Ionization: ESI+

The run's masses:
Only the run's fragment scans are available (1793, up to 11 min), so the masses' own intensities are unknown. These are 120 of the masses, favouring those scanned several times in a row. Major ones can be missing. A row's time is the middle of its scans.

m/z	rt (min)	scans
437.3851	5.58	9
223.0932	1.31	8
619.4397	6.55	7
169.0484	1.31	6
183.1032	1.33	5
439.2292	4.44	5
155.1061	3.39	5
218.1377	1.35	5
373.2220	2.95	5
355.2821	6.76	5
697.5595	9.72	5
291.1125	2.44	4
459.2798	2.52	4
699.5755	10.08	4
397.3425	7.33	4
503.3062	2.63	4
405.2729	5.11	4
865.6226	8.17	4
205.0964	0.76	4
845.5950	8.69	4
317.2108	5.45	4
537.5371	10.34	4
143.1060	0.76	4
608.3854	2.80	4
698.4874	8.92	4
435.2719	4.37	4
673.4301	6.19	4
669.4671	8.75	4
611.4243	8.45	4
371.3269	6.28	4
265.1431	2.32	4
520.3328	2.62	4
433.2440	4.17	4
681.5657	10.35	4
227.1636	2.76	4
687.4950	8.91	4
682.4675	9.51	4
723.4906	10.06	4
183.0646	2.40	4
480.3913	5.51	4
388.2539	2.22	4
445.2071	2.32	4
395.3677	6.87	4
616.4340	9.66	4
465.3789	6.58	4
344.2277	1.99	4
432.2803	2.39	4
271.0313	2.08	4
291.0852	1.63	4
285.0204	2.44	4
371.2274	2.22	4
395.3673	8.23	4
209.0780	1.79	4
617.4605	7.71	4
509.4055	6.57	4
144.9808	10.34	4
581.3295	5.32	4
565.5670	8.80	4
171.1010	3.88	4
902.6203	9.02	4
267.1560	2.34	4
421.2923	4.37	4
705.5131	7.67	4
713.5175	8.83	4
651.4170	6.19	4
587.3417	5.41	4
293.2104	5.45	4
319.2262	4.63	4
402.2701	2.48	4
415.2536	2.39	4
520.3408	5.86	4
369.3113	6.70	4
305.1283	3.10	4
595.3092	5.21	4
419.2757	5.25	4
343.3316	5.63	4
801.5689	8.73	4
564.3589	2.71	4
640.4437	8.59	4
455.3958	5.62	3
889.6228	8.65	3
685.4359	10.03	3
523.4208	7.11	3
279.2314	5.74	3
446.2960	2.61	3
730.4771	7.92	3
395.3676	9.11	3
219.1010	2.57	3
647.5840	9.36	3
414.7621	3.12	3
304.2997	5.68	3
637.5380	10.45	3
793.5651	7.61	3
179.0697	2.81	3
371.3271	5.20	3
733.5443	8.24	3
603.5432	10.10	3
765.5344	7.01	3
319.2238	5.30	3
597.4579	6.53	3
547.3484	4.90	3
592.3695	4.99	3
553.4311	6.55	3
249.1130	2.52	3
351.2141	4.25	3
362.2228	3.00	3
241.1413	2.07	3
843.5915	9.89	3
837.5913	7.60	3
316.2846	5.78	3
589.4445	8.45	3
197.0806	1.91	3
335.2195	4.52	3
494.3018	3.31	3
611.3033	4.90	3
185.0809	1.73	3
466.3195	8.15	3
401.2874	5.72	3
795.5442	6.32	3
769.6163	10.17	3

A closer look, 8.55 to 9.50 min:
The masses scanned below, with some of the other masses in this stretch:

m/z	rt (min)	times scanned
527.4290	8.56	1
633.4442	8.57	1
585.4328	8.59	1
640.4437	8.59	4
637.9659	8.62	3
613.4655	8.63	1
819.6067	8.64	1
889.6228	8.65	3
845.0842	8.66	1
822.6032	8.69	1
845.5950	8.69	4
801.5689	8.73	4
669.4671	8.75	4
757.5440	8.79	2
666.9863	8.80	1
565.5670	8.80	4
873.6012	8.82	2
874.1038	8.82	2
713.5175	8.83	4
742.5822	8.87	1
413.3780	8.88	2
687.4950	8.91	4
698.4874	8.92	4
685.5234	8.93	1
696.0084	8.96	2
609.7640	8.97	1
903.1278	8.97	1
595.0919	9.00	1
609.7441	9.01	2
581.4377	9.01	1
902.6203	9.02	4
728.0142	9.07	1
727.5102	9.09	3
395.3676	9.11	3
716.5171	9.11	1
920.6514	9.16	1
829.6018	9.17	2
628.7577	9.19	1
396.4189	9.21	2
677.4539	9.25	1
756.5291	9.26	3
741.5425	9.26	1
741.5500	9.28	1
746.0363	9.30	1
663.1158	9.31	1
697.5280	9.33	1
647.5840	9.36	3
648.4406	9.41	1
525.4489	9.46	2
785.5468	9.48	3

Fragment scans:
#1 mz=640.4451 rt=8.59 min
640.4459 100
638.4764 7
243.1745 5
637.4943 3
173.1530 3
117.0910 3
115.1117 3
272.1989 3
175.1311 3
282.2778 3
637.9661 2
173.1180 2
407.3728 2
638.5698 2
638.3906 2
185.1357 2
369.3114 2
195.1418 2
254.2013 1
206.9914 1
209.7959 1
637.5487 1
By mass alone: 173.1530 C10H21O2+, 117.0910 C6H13O2+, 115.1117 C7H15O+. Formula: undetermined. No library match.

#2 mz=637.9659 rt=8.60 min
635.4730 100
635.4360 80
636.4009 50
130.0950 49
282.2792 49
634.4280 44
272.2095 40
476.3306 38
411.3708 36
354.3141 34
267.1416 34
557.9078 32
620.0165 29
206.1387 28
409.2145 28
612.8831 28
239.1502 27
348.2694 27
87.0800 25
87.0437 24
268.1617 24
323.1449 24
By mass alone: 87.0800 C5H11O+, 87.0437 C4H7O2+. Formula: undetermined. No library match.

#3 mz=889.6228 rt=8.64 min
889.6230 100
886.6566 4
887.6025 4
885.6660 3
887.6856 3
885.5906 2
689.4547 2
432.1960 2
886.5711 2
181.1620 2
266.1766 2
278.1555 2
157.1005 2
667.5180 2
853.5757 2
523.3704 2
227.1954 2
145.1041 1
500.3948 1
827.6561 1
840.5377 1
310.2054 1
Tentative composition C46H90NaO14+. This scan alone may not settle the call.

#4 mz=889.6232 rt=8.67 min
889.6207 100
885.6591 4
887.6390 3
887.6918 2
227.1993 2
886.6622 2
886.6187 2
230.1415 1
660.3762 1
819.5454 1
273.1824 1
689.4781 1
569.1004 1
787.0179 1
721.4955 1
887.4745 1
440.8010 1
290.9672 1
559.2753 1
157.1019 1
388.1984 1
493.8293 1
Tentative composition C46H90NaO14+. This scan alone may not settle the call.

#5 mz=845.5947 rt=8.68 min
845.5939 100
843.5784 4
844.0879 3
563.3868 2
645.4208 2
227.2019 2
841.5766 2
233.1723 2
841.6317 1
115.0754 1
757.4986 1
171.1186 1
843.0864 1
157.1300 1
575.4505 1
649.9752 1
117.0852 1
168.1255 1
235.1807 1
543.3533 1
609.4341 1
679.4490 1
Tentative composition C44H86NaO13+. This scan alone may not settle the call.

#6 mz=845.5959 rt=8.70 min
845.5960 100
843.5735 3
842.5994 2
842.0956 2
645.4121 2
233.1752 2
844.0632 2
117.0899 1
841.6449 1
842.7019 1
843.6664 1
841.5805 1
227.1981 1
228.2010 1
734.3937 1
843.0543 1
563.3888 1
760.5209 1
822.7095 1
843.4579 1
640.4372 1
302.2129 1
Tentative composition C44H86NaO13+. This scan alone may not settle the call.

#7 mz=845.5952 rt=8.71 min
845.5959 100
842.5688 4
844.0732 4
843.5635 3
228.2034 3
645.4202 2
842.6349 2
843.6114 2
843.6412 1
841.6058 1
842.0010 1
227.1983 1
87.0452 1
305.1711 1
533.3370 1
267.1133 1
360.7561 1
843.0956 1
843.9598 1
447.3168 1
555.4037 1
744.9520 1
Tentative composition C44H86NaO13+. This scan alone may not settle the call.

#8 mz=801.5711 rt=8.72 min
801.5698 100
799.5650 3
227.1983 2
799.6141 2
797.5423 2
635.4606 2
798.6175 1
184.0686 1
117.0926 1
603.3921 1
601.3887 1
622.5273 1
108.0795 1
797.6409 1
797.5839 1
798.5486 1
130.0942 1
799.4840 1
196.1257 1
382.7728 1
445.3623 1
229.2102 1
Tentative composition C42H82NaO12+. This scan alone may not settle the call.

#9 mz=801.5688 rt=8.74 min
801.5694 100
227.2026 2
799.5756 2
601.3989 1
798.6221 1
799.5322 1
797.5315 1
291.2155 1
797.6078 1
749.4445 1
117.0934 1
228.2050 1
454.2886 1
Tentative composition C42H82NaO12+. This scan alone may not settle the call.

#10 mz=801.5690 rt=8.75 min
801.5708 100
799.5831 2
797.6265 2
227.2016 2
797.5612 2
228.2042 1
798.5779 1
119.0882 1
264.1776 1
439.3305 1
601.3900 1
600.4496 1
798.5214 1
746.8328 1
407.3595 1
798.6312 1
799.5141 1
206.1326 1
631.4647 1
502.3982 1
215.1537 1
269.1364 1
Tentative composition C42H82NaO12+. This scan alone may not settle the call.

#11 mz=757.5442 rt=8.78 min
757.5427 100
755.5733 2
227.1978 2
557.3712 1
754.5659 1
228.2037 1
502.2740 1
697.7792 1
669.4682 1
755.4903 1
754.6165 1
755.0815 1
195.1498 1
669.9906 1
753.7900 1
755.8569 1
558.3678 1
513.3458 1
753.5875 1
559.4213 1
Tentative composition C40H78NaO11+. Another ion of the same compound would help confirm this.

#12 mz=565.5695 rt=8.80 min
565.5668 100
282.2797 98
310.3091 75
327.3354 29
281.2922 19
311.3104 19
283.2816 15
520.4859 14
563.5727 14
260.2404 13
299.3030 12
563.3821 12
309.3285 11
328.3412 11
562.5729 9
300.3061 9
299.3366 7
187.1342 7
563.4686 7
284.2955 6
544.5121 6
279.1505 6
Tentative composition C36H73N2O2+. This scan alone may not settle the call.

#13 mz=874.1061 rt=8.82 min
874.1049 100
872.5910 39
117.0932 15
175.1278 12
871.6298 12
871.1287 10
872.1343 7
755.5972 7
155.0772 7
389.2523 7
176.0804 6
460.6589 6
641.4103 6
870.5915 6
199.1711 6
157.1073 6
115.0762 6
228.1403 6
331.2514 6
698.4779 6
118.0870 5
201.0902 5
By mass alone: 157.1073 C6H13N4O+. Formula: undetermined. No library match.

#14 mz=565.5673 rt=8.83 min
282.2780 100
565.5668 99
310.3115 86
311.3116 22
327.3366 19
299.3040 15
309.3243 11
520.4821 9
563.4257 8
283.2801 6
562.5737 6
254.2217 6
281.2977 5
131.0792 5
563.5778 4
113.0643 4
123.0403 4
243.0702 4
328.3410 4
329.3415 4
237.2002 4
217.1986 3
Tentative composition C36H73N2O2+. Confidence 0.80. Class: Fatty Acyls.
Chance of each structure for C36H72N2O2 [M+H]+: N-[2-(hexadecanoylamino)ethyl]octadecanamide, CCCCCCCCCCCCCCCCCC(=O)NCCNC(=O)CCCCCCCCCCCCCCC: 0.15; N-[4-(hexadecanoylamino)butyl]hexadecanamide, CCCCCCCCCCCCCCCC(=O)NCCCCNC(=O)CCCCCCCCCCCCCCC: 0.11; none of these: 0.74
Assigned peaks: 282.2780 C18H36NO+; 299.3040 C18H39N2O+; 309.3243 C20H41N2+; 327.3366 C20H43N2O+; 565.5668 C36H73N2O2+ precursor

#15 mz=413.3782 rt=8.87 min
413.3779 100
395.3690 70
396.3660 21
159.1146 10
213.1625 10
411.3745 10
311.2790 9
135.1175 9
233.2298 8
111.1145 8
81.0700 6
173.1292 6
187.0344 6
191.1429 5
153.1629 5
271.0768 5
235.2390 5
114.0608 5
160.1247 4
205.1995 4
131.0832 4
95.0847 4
Tentative composition C29H49O+.

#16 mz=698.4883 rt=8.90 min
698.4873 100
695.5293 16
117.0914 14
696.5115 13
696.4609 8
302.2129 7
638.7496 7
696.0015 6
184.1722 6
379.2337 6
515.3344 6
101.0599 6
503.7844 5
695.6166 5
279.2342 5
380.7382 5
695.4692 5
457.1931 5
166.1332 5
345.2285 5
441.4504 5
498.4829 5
By mass alone: 166.1332 C9H16N3+, 101.0599 C5H9O2+. Formula: undetermined. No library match.

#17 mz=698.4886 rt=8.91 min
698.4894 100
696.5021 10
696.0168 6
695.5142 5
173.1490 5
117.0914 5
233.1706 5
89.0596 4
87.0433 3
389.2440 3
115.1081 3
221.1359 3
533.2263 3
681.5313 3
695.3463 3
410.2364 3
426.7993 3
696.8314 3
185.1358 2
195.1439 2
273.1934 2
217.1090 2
By mass alone: 117.0914 C6H13O2+, 89.0596 C4H9O2+, 87.0433 C4H7O2+. Possible markers: 89.0596 (polyethylene glycol unit). Formula: undetermined. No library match.

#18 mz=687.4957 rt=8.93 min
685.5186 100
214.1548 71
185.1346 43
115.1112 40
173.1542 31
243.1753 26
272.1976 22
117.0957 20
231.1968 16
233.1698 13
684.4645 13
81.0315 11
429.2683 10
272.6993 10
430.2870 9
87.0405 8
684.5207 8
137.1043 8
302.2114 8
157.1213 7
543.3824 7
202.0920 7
By mass alone: 115.1112 C7H15O+. Formula: undetermined. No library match.

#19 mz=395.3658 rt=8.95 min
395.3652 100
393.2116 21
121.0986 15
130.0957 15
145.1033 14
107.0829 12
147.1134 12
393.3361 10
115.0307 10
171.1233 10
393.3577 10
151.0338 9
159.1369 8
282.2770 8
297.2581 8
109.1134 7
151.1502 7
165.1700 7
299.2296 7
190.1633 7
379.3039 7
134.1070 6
Tentative composition C29H47+. This scan alone may not settle the call. Much of the strong signal is not assigned to this ion.

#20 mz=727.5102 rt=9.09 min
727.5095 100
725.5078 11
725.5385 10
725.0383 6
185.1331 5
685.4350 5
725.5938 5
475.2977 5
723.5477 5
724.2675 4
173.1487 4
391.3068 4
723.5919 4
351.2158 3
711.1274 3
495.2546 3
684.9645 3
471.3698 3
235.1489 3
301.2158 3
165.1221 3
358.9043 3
By mass alone: 165.1221 C6H17N2O3+. Formula: undetermined. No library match.

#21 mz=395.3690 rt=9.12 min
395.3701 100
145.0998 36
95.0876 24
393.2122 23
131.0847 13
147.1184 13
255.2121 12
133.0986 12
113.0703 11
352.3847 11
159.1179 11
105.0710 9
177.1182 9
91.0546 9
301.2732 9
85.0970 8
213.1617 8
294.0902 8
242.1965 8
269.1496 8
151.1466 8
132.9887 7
By mass alone: 131.0847 C10H11+, 113.0703 C5H9N2O+, 91.0546 C7H7+. Possible markers: 91.0546 (benzyl or tropylium). Formula: undetermined. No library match.

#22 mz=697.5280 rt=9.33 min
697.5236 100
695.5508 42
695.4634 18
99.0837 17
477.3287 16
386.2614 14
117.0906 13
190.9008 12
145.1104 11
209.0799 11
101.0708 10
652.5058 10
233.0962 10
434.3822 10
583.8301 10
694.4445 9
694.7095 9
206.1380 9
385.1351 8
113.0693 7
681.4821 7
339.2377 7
Losses from the precursor: CH3NO to 652.5058. By mass alone: 117.0906 C6H13O2+, 101.0708 C4H9N2O+. Formula: undetermined. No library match.

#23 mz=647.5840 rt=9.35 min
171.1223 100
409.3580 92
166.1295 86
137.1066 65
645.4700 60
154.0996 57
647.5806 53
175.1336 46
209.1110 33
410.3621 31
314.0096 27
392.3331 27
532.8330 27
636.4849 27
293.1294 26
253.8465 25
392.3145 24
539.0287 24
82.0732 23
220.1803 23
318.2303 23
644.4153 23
By mass alone: 137.1066 C8H13N2+. Formula: undetermined. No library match.

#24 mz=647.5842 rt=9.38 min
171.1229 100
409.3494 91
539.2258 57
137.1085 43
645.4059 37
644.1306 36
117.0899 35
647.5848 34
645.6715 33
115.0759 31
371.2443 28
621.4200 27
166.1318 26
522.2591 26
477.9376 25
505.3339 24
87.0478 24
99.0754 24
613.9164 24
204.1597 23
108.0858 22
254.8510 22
By mass alone: 171.1229 C7H15N4O+. Formula: undetermined. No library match.

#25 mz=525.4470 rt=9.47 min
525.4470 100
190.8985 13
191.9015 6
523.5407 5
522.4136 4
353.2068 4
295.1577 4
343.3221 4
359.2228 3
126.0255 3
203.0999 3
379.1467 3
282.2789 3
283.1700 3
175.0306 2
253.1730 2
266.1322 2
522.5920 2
Tentative composition C30H62NaO5+. Another ion of the same compound would help confirm this.

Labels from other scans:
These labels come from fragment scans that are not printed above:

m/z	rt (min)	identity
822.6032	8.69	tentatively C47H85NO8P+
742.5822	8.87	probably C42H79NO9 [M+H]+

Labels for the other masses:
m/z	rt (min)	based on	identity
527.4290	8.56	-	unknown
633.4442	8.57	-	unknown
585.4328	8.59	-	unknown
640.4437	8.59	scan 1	unknown
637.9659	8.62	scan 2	unknown
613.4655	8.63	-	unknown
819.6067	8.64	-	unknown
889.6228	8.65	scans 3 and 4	tentatively C46H90NaO14+
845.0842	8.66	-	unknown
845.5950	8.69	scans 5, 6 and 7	tentatively C44H86NaO13+
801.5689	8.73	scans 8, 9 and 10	tentatively C42H82NaO12+
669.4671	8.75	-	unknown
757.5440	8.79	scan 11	tentatively C40H78NaO11+
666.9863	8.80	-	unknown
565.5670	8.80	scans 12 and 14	tentatively C36H73N2O2+
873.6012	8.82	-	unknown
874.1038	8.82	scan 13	unknown
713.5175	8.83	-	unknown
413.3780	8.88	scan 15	tentatively C29H49O+
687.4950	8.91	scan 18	unknown
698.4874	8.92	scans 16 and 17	unknown
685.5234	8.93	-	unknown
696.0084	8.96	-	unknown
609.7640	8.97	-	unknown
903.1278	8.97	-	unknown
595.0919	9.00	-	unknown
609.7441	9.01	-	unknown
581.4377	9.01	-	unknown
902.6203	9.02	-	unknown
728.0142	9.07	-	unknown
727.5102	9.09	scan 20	unknown
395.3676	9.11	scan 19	tentatively C29H47+ (the spectrum may be mixed)
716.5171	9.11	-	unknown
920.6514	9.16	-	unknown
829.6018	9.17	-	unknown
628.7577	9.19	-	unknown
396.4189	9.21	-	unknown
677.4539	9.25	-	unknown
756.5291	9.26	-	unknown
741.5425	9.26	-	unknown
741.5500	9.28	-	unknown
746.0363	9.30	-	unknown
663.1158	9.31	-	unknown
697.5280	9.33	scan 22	unknown
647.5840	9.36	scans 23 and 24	unknown
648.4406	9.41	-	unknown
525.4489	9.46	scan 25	tentatively C30H62NaO5+
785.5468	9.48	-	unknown